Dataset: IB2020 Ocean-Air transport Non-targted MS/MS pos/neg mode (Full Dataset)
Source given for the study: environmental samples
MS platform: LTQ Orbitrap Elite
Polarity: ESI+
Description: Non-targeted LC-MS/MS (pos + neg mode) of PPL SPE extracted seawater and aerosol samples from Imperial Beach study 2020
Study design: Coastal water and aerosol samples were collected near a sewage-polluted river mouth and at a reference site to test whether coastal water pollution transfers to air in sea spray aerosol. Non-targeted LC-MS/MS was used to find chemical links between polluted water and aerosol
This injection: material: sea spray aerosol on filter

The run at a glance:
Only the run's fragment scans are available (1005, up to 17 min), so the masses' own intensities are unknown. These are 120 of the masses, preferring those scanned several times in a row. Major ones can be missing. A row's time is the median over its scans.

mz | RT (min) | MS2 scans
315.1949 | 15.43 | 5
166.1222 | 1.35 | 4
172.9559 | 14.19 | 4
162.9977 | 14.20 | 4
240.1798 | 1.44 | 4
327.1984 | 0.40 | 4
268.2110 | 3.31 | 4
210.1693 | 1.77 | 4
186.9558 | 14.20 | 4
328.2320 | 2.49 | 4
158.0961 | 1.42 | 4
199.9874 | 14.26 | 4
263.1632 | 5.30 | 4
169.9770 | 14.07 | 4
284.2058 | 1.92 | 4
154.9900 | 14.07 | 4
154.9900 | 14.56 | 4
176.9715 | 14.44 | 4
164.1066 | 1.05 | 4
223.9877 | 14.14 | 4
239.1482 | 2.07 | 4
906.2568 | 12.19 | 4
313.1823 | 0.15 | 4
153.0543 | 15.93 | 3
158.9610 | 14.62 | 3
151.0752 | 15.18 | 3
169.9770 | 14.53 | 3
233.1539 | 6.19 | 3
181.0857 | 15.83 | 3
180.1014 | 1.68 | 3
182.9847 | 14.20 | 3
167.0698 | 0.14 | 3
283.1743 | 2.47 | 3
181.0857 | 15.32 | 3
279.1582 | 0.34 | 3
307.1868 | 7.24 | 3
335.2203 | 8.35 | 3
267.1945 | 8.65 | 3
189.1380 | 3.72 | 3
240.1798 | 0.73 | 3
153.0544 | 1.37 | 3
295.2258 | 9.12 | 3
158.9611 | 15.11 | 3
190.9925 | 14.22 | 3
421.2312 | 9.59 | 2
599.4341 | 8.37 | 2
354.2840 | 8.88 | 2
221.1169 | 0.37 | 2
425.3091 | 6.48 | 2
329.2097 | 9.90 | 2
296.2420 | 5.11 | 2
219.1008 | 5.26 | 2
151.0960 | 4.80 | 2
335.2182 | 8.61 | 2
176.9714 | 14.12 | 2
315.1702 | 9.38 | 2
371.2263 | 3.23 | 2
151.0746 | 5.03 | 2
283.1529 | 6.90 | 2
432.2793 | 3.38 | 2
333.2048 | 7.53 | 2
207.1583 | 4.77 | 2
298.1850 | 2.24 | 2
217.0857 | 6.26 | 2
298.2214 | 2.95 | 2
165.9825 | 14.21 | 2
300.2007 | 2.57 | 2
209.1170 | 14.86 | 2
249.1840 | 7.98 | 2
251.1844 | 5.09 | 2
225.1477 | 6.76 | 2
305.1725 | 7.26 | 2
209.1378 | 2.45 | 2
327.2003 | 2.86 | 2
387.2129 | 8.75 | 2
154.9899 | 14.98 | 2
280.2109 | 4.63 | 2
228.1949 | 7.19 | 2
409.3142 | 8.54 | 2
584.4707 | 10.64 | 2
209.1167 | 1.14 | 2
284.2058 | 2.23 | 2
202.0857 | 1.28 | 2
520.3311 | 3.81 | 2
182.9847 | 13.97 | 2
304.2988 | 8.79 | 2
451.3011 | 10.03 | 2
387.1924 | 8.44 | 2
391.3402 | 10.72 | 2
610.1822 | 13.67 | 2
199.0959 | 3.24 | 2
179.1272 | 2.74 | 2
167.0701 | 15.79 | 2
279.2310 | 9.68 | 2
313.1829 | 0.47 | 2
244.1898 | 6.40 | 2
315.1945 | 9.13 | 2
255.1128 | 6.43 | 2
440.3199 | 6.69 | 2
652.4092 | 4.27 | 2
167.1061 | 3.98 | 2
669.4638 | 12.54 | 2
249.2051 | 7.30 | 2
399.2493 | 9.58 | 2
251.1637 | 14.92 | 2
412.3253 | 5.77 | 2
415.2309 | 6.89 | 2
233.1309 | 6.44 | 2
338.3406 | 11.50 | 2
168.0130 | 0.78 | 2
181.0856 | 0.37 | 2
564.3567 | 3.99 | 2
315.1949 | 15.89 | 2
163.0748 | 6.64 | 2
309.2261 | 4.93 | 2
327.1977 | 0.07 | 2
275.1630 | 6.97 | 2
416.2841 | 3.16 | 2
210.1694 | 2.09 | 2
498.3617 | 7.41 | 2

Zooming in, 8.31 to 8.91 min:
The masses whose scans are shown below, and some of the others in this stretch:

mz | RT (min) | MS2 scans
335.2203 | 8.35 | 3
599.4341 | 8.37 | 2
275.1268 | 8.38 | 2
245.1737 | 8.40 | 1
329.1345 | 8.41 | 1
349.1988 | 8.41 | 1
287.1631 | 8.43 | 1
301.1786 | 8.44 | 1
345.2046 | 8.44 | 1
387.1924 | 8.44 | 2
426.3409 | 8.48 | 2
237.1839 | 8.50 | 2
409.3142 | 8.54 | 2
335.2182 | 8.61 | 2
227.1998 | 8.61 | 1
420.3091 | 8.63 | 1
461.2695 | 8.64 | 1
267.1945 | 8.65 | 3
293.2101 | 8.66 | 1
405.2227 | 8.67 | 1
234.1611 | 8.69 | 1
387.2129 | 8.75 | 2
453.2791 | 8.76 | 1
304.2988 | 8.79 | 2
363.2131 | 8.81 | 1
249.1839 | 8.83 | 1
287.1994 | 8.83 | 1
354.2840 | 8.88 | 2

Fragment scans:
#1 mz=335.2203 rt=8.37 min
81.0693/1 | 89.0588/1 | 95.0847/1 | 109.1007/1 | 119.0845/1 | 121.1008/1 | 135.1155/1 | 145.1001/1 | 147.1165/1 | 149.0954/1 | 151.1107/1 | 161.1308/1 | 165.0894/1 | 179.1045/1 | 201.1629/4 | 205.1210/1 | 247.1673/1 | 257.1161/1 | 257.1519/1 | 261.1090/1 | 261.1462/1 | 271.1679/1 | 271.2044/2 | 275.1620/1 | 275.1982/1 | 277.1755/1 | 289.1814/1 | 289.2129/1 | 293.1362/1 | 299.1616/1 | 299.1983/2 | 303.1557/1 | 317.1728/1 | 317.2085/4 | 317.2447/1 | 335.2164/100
Neutral losses: H2O to 317.2085, 2 H2O to 299.1983, C2H4O2 to 275.1982, CH2O2 + H2O to 271.2044. By mass alone: 151.1107 C10H15O+, 149.0954 C10H13O+, 147.1165 C11H15+, 145.1001 C11H13+, 121.1008 C9H13+, 119.0845 C9H11+, 109.1007 C8H13+, 95.0847 C7H11+, 89.0588 C4H9O2+, 81.0693 C6H9+.

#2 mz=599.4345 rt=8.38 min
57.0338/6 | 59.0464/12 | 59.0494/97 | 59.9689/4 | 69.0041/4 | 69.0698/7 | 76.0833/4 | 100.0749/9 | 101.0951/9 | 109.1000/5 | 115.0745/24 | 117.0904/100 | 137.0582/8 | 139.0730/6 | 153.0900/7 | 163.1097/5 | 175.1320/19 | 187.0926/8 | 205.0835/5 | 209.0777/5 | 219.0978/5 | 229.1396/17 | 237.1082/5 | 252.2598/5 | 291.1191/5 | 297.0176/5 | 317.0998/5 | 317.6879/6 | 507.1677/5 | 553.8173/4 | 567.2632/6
[M+H]+ of C30H62O11; probably PPG (10), CC(O)COC(C)COC(C)COC(C)COC(C)COC(C)COC(C)COC(C)COC(C)COC(C)CO or a near isomer. (p = 0.81). Class: Organooxygen compounds.
Peak assignments: 57.0338 C3H5O+; 59.0494 C3H7O+; 69.0698 C5H9+; 101.0951 C6H13O+; 109.1000 C8H13+; 115.0745 C6H11O2+; 117.0904 C6H13O2+; 137.0582 C8H9O2+; 153.0900 C9H13O2+; 175.1320 C9H19O3+
Structure candidates for C30H62O11 [M+H]+, most likely first: PPG (10), CC(O)COC(C)COC(C)COC(C)COC(C)COC(C)COC(C)COC(C)COC(C)COC(C)CO 0.35; other 0.65

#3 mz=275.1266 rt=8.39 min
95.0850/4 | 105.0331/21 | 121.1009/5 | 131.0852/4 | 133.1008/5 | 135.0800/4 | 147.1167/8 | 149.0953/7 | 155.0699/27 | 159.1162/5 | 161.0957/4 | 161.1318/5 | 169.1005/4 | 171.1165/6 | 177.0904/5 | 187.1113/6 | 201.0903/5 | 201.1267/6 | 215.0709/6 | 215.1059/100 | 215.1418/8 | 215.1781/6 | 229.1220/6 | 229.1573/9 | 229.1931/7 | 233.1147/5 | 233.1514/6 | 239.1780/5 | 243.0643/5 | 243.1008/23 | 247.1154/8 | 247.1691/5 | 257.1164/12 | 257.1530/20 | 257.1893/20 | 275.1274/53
Ion C16H19O4+, likely [M+H]+ of C16H18O4; structure open. (p = 0.78).
Peak assignments: 95.0850 C7H11+ (C9H8O4 lost); 105.0331 C7H5O+ (C9H14O3 lost); 121.1009 C9H13+ (C7H6O4 lost); 131.0852 C10H11+ (C6H8O4 lost); 133.1008 C10H13+ (C6H6O4 lost); 135.0800 C9H11O+ (C7H8O3 lost); 147.1167 C11H15+ (C5H4O4 lost); 149.0953 C10H13O+ (C6H6O3 lost); 155.0699 C8H11O3+ (C8H8O lost); 159.1162 C12H15+ (C4H4O4 lost); 161.0957 C11H13O+ (C5H6O3 lost); 161.1318 C12H17+ (C4H2O4 lost); 169.1005 C13H13+ (C3H6O4 lost); 171.1165 C13H15+ (C3H4O4 lost); 177.0904 C11H13O2+ (C5H6O2 lost); 187.1113 C13H15O+ (C3H4O3 lost); 201.0903 C13H13O2+ (C3H6O2 lost); 201.1267 C14H17O+ (C2H2O3 lost); 215.1059 C14H15O2+ (C2H4O2 lost); 229.1220 C15H17O2+ (CH2O2 lost); 243.1008 C15H15O3+ (CH4O lost); 257.1164 C16H17O3+ (H2O lost); 275.1274 precursor

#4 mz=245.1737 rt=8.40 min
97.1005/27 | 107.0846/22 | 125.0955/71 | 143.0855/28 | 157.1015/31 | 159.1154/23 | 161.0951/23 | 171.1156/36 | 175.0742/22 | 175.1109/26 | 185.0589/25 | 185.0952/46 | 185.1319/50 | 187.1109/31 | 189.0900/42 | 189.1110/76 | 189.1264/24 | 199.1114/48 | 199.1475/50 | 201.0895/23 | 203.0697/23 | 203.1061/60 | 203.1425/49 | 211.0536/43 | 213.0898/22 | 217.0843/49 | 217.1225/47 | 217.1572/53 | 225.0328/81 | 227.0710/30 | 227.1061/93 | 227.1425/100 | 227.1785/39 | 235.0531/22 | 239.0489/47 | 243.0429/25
Ion formula probably C13H25O4+. Another ion of the same compound would help confirm this.

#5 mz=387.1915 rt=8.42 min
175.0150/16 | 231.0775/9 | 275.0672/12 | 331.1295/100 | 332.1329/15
Ion formula probably C21H27N2O5+. A better scan would help confirm this.

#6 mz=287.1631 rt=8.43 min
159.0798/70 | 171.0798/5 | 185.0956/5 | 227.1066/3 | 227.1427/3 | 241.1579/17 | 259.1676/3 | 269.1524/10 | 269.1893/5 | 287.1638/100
The ion is C18H23O3+. (p = 1.00). Class: Prenol lipids.
Peak assignments: 159.0798 C11H11O+ (C7H12O2 lost); 171.0798 C12H11O+ (C6H12O2 lost); 185.0956 C13H13O+ (C5H10O2 lost); 227.1066 C15H15O2+ (C3H8O lost); 227.1427 C16H19O+ (C2H4O2 lost); 241.1579 C17H21O+ (CH2O2 lost); 259.1676 C17H23O2+ (CO lost); 269.1524 C18H21O2+ (H2O lost); 287.1638 precursor

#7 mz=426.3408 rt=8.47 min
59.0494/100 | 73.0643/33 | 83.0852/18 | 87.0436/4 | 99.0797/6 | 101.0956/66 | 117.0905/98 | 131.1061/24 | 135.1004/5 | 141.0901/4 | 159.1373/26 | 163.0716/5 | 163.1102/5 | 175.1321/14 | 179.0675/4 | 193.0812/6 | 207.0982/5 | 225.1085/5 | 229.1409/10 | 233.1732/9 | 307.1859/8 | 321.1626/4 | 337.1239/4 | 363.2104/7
Ion C21H48NO7+, likely [M+NH4]+ of C21H44O7; structure open. (p = 0.93). Class: Organooxygen compounds.
Peak assignments: 59.0494 C3H7O+; 73.0643 C4H9O+; 83.0852 C6H11+; 87.0436 C4H7O2+; 99.0797 C6H11O+; 101.0956 C6H13O+; 117.0905 C6H13O2+; 131.1061 C7H15O2+; 135.1004 C6H15O3+; 141.0901 C8H13O2+; 159.1373 C9H19O2+; 163.1102 C11H15O+; 175.1321 C9H19O3+; 233.1732 C12H25O4+
Structure candidates for C21H44O7 [M+NH4]+, most likely first: CC(O)COC(C)COC(C)COC(C)COC(C)COC(C)COC(C)C (in silico) 0.10; CC(C)OC(C)COC(C)COC(C)COC(C)COC(C)COC(C)CO 0.05; other 0.85

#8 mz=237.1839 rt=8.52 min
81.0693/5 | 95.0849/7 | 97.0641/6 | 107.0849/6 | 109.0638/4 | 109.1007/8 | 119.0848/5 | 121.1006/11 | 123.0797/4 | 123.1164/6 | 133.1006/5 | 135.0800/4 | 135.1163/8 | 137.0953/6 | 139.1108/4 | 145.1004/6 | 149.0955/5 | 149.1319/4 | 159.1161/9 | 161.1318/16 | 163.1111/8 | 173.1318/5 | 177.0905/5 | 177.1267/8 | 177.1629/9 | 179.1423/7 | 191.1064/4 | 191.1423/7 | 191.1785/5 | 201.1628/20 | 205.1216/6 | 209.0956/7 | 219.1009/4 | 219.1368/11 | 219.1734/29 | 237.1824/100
The ion is C15H25O2+. (p = 1.00).
Peak assignments: 81.0693 C6H9+ (C9H16O2 lost); 95.0849 C7H11+ (C8H14O2 lost); 97.0641 C6H9O+ (C9H16O lost); 107.0849 C8H11+ (C7H14O2 lost); 109.0638 C7H9O+ (C8H16O lost); 109.1007 C8H13+ (C7H12O2 lost); 119.0848 C9H11+ (C6H14O2 lost); 121.1006 C9H13+ (C6H12O2 lost); 123.0797 C8H11O+ (C7H14O lost); 123.1164 C9H15+ (C6H10O2 lost); 133.1006 C10H13+ (C5H12O2 lost); 135.0800 C9H11O+ (C6H14O lost); 135.1163 C10H15+ (C5H10O2 lost); 137.0953 C9H13O+ (C6H12O lost); 139.1108 C9H15O+ (C6H10O lost); 149.0955 C10H13O+ (C5H12O lost); 149.1319 C11H17+ (C4H8O2 lost); 159.1161 C12H15+; 161.1318 C12H17+ (C3H8O2 lost); 163.1111 C11H15O+ (C4H10O lost); 173.1318 C13H17+; 177.1267 C12H17O+ (C3H8O lost); 177.1629 C13H21+ (C2H4O2 lost); 179.1423 C12H19O+ (C3H6O lost); 191.1423 C13H19O+ (C2H6O lost); 191.1785 C14H23+ (CH2O2 lost); 201.1628 C15H21+ (2 H2O lost); 219.1734 C15H23O+ (H2O lost); 237.1824 precursor

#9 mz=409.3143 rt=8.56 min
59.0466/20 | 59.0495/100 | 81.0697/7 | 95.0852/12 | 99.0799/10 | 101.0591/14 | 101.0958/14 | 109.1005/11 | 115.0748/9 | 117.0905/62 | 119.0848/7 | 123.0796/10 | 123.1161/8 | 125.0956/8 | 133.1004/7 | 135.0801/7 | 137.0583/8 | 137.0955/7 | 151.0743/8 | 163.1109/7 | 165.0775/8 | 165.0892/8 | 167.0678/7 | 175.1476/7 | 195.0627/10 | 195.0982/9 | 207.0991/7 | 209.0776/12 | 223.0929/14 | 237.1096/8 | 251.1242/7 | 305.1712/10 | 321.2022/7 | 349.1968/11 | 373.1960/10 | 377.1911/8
Appears at about the same time as scan 7, and the two masses fit one molecule, C21H44O7, as [M+NH4]+ there and [M+H]+ here. That would make the ion C21H45O7+.
Peak assignments: 59.0495 C3H7O+; 81.0697 C6H9+; 95.0852 C7H11+; 99.0799 C6H11O+; 101.0591 C5H9O2+; 101.0958 C6H13O+; 109.1005 C8H13+; 115.0748 C6H11O2+; 117.0905 C6H13O2+; 119.0848 C9H11+; 123.0796 C8H11O+; 123.1161 C9H15+; 125.0956 C8H13O+; 133.1004 C10H13+; 135.0801 C9H11O+; 137.0583 C8H9O2+; 137.0955 C9H13O+; 151.0743 C9H11O2+; 163.1109 C11H15O+; 175.1476 C13H19+
Structure candidates for C21H44O7 [M+H]+, most likely first: CC(O)COC(C)COC(C)COC(C)COC(C)COC(C)COC(C)C (in silico) 0.09; CC(C)OC(C)COC(C)COC(C)COC(C)COC(C)COC(C)CO 0.04; other 0.87

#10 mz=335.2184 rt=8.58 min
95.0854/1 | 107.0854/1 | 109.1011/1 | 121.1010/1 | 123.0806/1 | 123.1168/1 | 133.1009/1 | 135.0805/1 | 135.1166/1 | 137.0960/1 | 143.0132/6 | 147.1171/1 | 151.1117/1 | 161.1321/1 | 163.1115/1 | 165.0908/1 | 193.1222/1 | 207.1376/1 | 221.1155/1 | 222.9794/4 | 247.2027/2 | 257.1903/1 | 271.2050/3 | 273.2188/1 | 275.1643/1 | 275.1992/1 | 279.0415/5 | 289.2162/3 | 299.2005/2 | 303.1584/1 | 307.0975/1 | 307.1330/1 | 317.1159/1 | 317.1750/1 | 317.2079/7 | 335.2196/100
Ion formula probably C18H32NaO4+. A better scan would help confirm this.

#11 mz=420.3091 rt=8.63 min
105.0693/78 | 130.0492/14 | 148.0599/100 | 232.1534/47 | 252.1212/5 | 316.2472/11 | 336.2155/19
Ion C25H42NO4+, likely [M+H]+ of C25H41NO4; structure open. (p = 0.77).
Peak assignments: 105.0693 C8H9+; 130.0492 C5H8NO3+; 148.0599 C5H10NO4+; 232.1534 C11H22NO4+ (C14H20 lost); 252.1212 C13H18NO4+ (C12H24 lost); 316.2472 C17H34NO4+ (C8H8 lost); 336.2155 C19H30NO4+ (C6H12 lost)

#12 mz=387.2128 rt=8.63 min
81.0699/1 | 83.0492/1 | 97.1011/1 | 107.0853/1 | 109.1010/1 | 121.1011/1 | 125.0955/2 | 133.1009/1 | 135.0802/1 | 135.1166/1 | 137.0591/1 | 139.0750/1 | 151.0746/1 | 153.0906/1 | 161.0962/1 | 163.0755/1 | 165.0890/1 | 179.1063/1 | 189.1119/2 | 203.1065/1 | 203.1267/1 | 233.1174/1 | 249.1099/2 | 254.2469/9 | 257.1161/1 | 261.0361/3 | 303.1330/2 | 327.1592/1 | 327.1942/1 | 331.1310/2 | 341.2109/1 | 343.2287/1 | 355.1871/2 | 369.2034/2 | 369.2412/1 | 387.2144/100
Ion C21H32NaO5+, likely [M+Na]+ of C21H32O5; structure open. (p = 0.83).
Peak assignments: 81.0699 C6H9+; 83.0492 C5H7O+; 97.1011 C7H13+; 107.0853 C8H11+; 109.1010 C8H13+; 121.1011 C9H13+; 125.0955 C8H13O+; 133.1009 C10H13+; 135.0802 C9H11O+; 135.1166 C10H15+; 137.0591 C8H9O2+; 139.0750 C8H11O2+; 151.0746 C9H11O2+; 153.0906 C9H13O2+; 161.0962 C11H13O+; 163.0755 C10H11O2+; 179.1063 C11H15O2+; 189.1119 C9H17O4+ (C12H15NaO lost); 203.1065 C13H15O2+ (C8H17NaO3 lost); 203.1267 C10H19O4+ (C11H13NaO lost); 327.1942 C21H27O3+; 355.1871 C20H28NaO4+ (CH4O lost); 387.2144 precursor
Structure candidates for C21H32O5 [M+Na]+, most likely first: Tetrahydrocortisone, CC12CCC(O)CC1CCC1C2C(=O)CC2(C)C1CCC2(O)C(=O)CO 0.35; COC1CC2(CCC3(O2)C(C)CC2OC(=O)C4(C)CCCC3(C)C24)CO1 0.08; other 0.57

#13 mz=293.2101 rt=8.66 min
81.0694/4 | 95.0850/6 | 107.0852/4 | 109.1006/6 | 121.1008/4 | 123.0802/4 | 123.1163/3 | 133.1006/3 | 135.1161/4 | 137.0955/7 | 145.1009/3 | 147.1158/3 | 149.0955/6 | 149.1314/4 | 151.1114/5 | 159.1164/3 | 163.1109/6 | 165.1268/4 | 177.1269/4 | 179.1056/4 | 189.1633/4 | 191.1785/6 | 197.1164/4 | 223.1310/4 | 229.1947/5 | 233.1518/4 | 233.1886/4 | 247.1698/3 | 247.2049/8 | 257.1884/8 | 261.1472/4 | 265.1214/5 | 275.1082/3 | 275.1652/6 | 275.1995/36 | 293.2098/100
The ion is C18H29O3+. (p = 1.00).
Peak assignments: 81.0694 C6H9+; 95.0850 C7H11+ (C11H18O3 lost); 107.0852 C8H11+ (C10H18O3 lost); 109.1006 C8H13+ (C10H16O3 lost); 121.1008 C9H13+ (C9H16O3 lost); 123.0802 C8H11O+ (C10H18O2 lost); 123.1163 C9H15+ (C9H14O3 lost); 133.1006 C10H13+ (C8H16O3 lost); 135.1161 C10H15+ (C8H14O3 lost); 137.0955 C9H13O+ (C9H16O2 lost); 145.1009 C11H13+ (C7H16O3 lost); 147.1158 C11H15+ (C7H14O3 lost); 149.0955 C10H13O+ (C8H16O2 lost); 149.1314 C11H17+ (C7H12O3 lost); 151.1114 C10H15O+ (C8H14O2 lost); 159.1164 C12H15+ (C6H14O3 lost); 163.1109 C11H15O+ (C7H14O2 lost); 165.1268 C11H17O+ (C7H12O2 lost); 177.1269 C12H17O+ (C6H12O2 lost); 179.1056 C11H15O2+ (C7H14O lost); 189.1633 C14H21+ (C4H8O3 lost); 191.1785 C14H23+ (C4H6O3 lost); 197.1164 C11H17O3+ (C7H12 lost); 223.1310 C13H19O3+ (C5H10 lost); 229.1947 C17H25+ (CH2O2 + H2O lost); 233.1518 C15H21O2+ (C3H8O lost); 233.1886 C16H25O+ (C2H4O2 lost); 247.2049 C17H27O+ (CH2O2 lost); 257.1884 C18H25O+ (2 H2O lost); 275.1995 C18H27O2+ (H2O lost); 293.2098 precursor

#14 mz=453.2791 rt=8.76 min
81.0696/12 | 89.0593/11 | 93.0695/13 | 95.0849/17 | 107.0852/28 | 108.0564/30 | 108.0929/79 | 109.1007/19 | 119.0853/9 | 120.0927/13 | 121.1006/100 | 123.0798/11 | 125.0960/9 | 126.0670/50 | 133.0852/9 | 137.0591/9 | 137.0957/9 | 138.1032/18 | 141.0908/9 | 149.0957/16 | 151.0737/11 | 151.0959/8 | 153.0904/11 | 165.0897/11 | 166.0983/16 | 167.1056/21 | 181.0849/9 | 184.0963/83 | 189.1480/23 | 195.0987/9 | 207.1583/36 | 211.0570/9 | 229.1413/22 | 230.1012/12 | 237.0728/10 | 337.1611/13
By mass alone: 153.0904 C9H13O2+, 151.0959 C6H15O4+, 149.0957 C10H13O+, 141.0908 C8H13O2+, 137.0957 C9H13O+, 137.0591 C8H9O2+, 133.0852 C6H13O3+, 123.0798 C8H11O+, 121.1006 C9H13+, 119.0853 C9H11+, 109.1007 C8H13+, 107.0852 C8H11+, 95.0849 C7H11+, 93.0695 C7H9+, 89.0593 C4H9O2+, 81.0696 C6H9+. Formula candidates: C20H41N2O9+ 0.32.

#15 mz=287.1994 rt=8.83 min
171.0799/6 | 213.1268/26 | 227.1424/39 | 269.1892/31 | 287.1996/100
Ion C19H27O2+, likely [M+H]+ of C19H26O2; structure open. (p = 0.93). Class: Prenol lipids.
Peak assignments: 171.0799 C12H11O+ (C7H16O lost); 213.1268 C15H17O+ (C4H10O lost); 227.1424 C16H19O+ (C3H8O lost); 269.1892 C19H25O+ (H2O lost); 287.1996 precursor
Structure candidates for C19H26O2 [M+H]+, most likely first: 19-Nor-4-hydroxyabieta-8,11,13-trien-7-one, CC(C)c1ccc2c(c1)C(=O)CC1C(C)(O)CCCC21C 0.40; 1,12-dihydroxy-20-norabieta-5(10),8,11,13-tetraene, CC(C)c1cc2c(cc1O)C1=C(CC2)C(C)(C)CCC1O 0.10; COc1cc2c(cc1C(C)C)C=C1C(C)(O)CCCC12C 0.06; other 0.44

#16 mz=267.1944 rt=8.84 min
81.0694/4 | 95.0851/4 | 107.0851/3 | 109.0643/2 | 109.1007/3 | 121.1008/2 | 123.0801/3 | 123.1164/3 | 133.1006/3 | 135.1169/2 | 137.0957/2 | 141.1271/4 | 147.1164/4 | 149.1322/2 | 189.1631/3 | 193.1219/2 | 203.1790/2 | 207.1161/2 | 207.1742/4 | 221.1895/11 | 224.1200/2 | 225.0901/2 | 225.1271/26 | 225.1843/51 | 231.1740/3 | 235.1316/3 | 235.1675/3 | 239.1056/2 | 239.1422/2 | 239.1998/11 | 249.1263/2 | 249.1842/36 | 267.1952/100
The ion is C16H27O3+. (p = 0.97).
Peak assignments: 81.0694 C6H9+ (C10H18O3 lost); 95.0851 C7H11+ (C9H16O3 lost); 107.0851 C8H11+ (C8H16O3 lost); 109.0643 C7H9O+ (C9H18O2 lost); 109.1007 C8H13+ (C8H14O3 lost); 121.1008 C9H13+ (C7H14O3 lost); 123.0801 C8H11O+ (C8H16O2 lost); 123.1164 C9H15+ (C7H12O3 lost); 133.1006 C10H13+ (C6H14O3 lost); 135.1169 C10H15+ (C6H12O3 lost); 137.0957 C9H13O+ (C7H14O2 lost); 141.1271 C9H17O+ (C7H10O2 lost); 147.1164 C11H15+ (C5H12O3 lost); 149.1322 C11H17+ (C5H10O3 lost); 189.1631 C14H21+ (C2H6O3 lost); 193.1219 C12H17O2+ (C4H10O lost); 203.1790 C15H23+ (CH2O2 + H2O lost); 207.1742 C14H23O+ (C2H4O2 lost); 221.1895 C15H25O+ (CH2O2 lost); 225.1843 C14H25O2+ (C2H2O lost); 231.1740 C16H23O+ (2 H2O lost); 235.1675 C15H23O2+ (CH4O lost); 239.1998 C15H27O2+ (CO lost); 249.1842 C16H25O2+ (H2O lost); 267.1952 precursor

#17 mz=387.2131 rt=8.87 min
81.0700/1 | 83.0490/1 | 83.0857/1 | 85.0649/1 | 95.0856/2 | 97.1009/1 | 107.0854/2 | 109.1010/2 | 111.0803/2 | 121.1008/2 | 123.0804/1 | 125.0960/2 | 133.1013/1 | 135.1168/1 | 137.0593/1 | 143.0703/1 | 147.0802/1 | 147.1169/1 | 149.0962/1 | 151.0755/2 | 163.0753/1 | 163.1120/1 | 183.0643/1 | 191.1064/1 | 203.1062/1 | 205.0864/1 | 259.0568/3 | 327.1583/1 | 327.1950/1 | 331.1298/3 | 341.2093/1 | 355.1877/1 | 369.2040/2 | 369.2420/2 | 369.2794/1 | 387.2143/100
Ion C21H32NaO5+, likely [M+Na]+ of C21H32O5; structure open. (p = 0.77). Class: Prenol lipids.
Peak assignments: 81.0700 C6H9+; 83.0490 C5H7O+; 83.0857 C6H11+; 85.0649 C5H9O+; 95.0856 C7H11+; 97.1009 C7H13+; 107.0854 C8H11+; 109.1010 C8H13+; 111.0803 C7H11O+; 121.1008 C9H13+; 123.0804 C8H11O+; 125.0960 C8H13O+; 133.1013 C10H13+; 135.1168 C10H15+; 137.0593 C8H9O2+; 143.0703 C7H11O3+; 147.0802 C10H11O+; 147.1169 C11H15+; 149.0962 C10H13O+; 151.0755 C9H11O2+; 163.0753 C10H11O2+; 183.0643 C9H11O4+; 191.1064 C12H15O2+ (C9H17NaO3 lost); 203.1062 C13H15O2+ (C8H17NaO3 lost); 259.0568 C12H12NaO5+ (C9H20 lost); 387.2143 precursor
Structure candidates for C21H32O5 [M+Na]+, most likely first: COC(=O)C1(C)CCCC2(C)C3CC4OOC3(C=C4C(C)(C)O)CCC12 0.10; other 0.90

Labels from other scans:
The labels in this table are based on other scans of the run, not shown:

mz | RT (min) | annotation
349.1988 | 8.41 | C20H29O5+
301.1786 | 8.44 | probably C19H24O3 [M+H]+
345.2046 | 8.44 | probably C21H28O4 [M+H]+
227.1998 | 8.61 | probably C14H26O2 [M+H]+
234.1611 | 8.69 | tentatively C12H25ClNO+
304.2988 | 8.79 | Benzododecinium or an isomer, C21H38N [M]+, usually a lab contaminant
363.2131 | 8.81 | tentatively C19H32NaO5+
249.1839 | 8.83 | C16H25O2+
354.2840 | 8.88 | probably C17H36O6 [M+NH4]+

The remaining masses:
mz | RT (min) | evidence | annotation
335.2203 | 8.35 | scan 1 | unknown
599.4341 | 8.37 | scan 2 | likely PPG (10) or an isomer, C30H62O11 [M+H]+, usually a lab contaminant
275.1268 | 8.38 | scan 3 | probably C16H18O4 [M+H]+
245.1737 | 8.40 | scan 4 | tentatively C13H25O4+
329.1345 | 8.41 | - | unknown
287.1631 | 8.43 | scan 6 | C18H23O3+
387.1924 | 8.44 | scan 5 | tentatively C21H27N2O5+
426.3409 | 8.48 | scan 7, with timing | probably [M+NH4]+ of the molecule that gives 409.3142 (C21H44O7)
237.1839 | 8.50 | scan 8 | C15H25O2+
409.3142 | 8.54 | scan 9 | probably C21H44O7 [M+H]+
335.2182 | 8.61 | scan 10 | tentatively C18H32NaO4+
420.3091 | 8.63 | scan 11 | probably C25H41NO4 [M+H]+
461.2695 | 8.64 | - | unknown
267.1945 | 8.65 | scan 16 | C16H27O3+
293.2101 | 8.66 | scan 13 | C18H29O3+
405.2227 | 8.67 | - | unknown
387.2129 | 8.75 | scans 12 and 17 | probably C21H32O5 [M+Na]+
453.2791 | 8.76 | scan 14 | unknown
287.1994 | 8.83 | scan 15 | probably C19H26O2 [M+H]+

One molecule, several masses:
- At 8.54 min, 2 masses probably come from one molecule, C21H44O7: 409.3142 [M+H]+ and 426.3409 [M+NH4]+.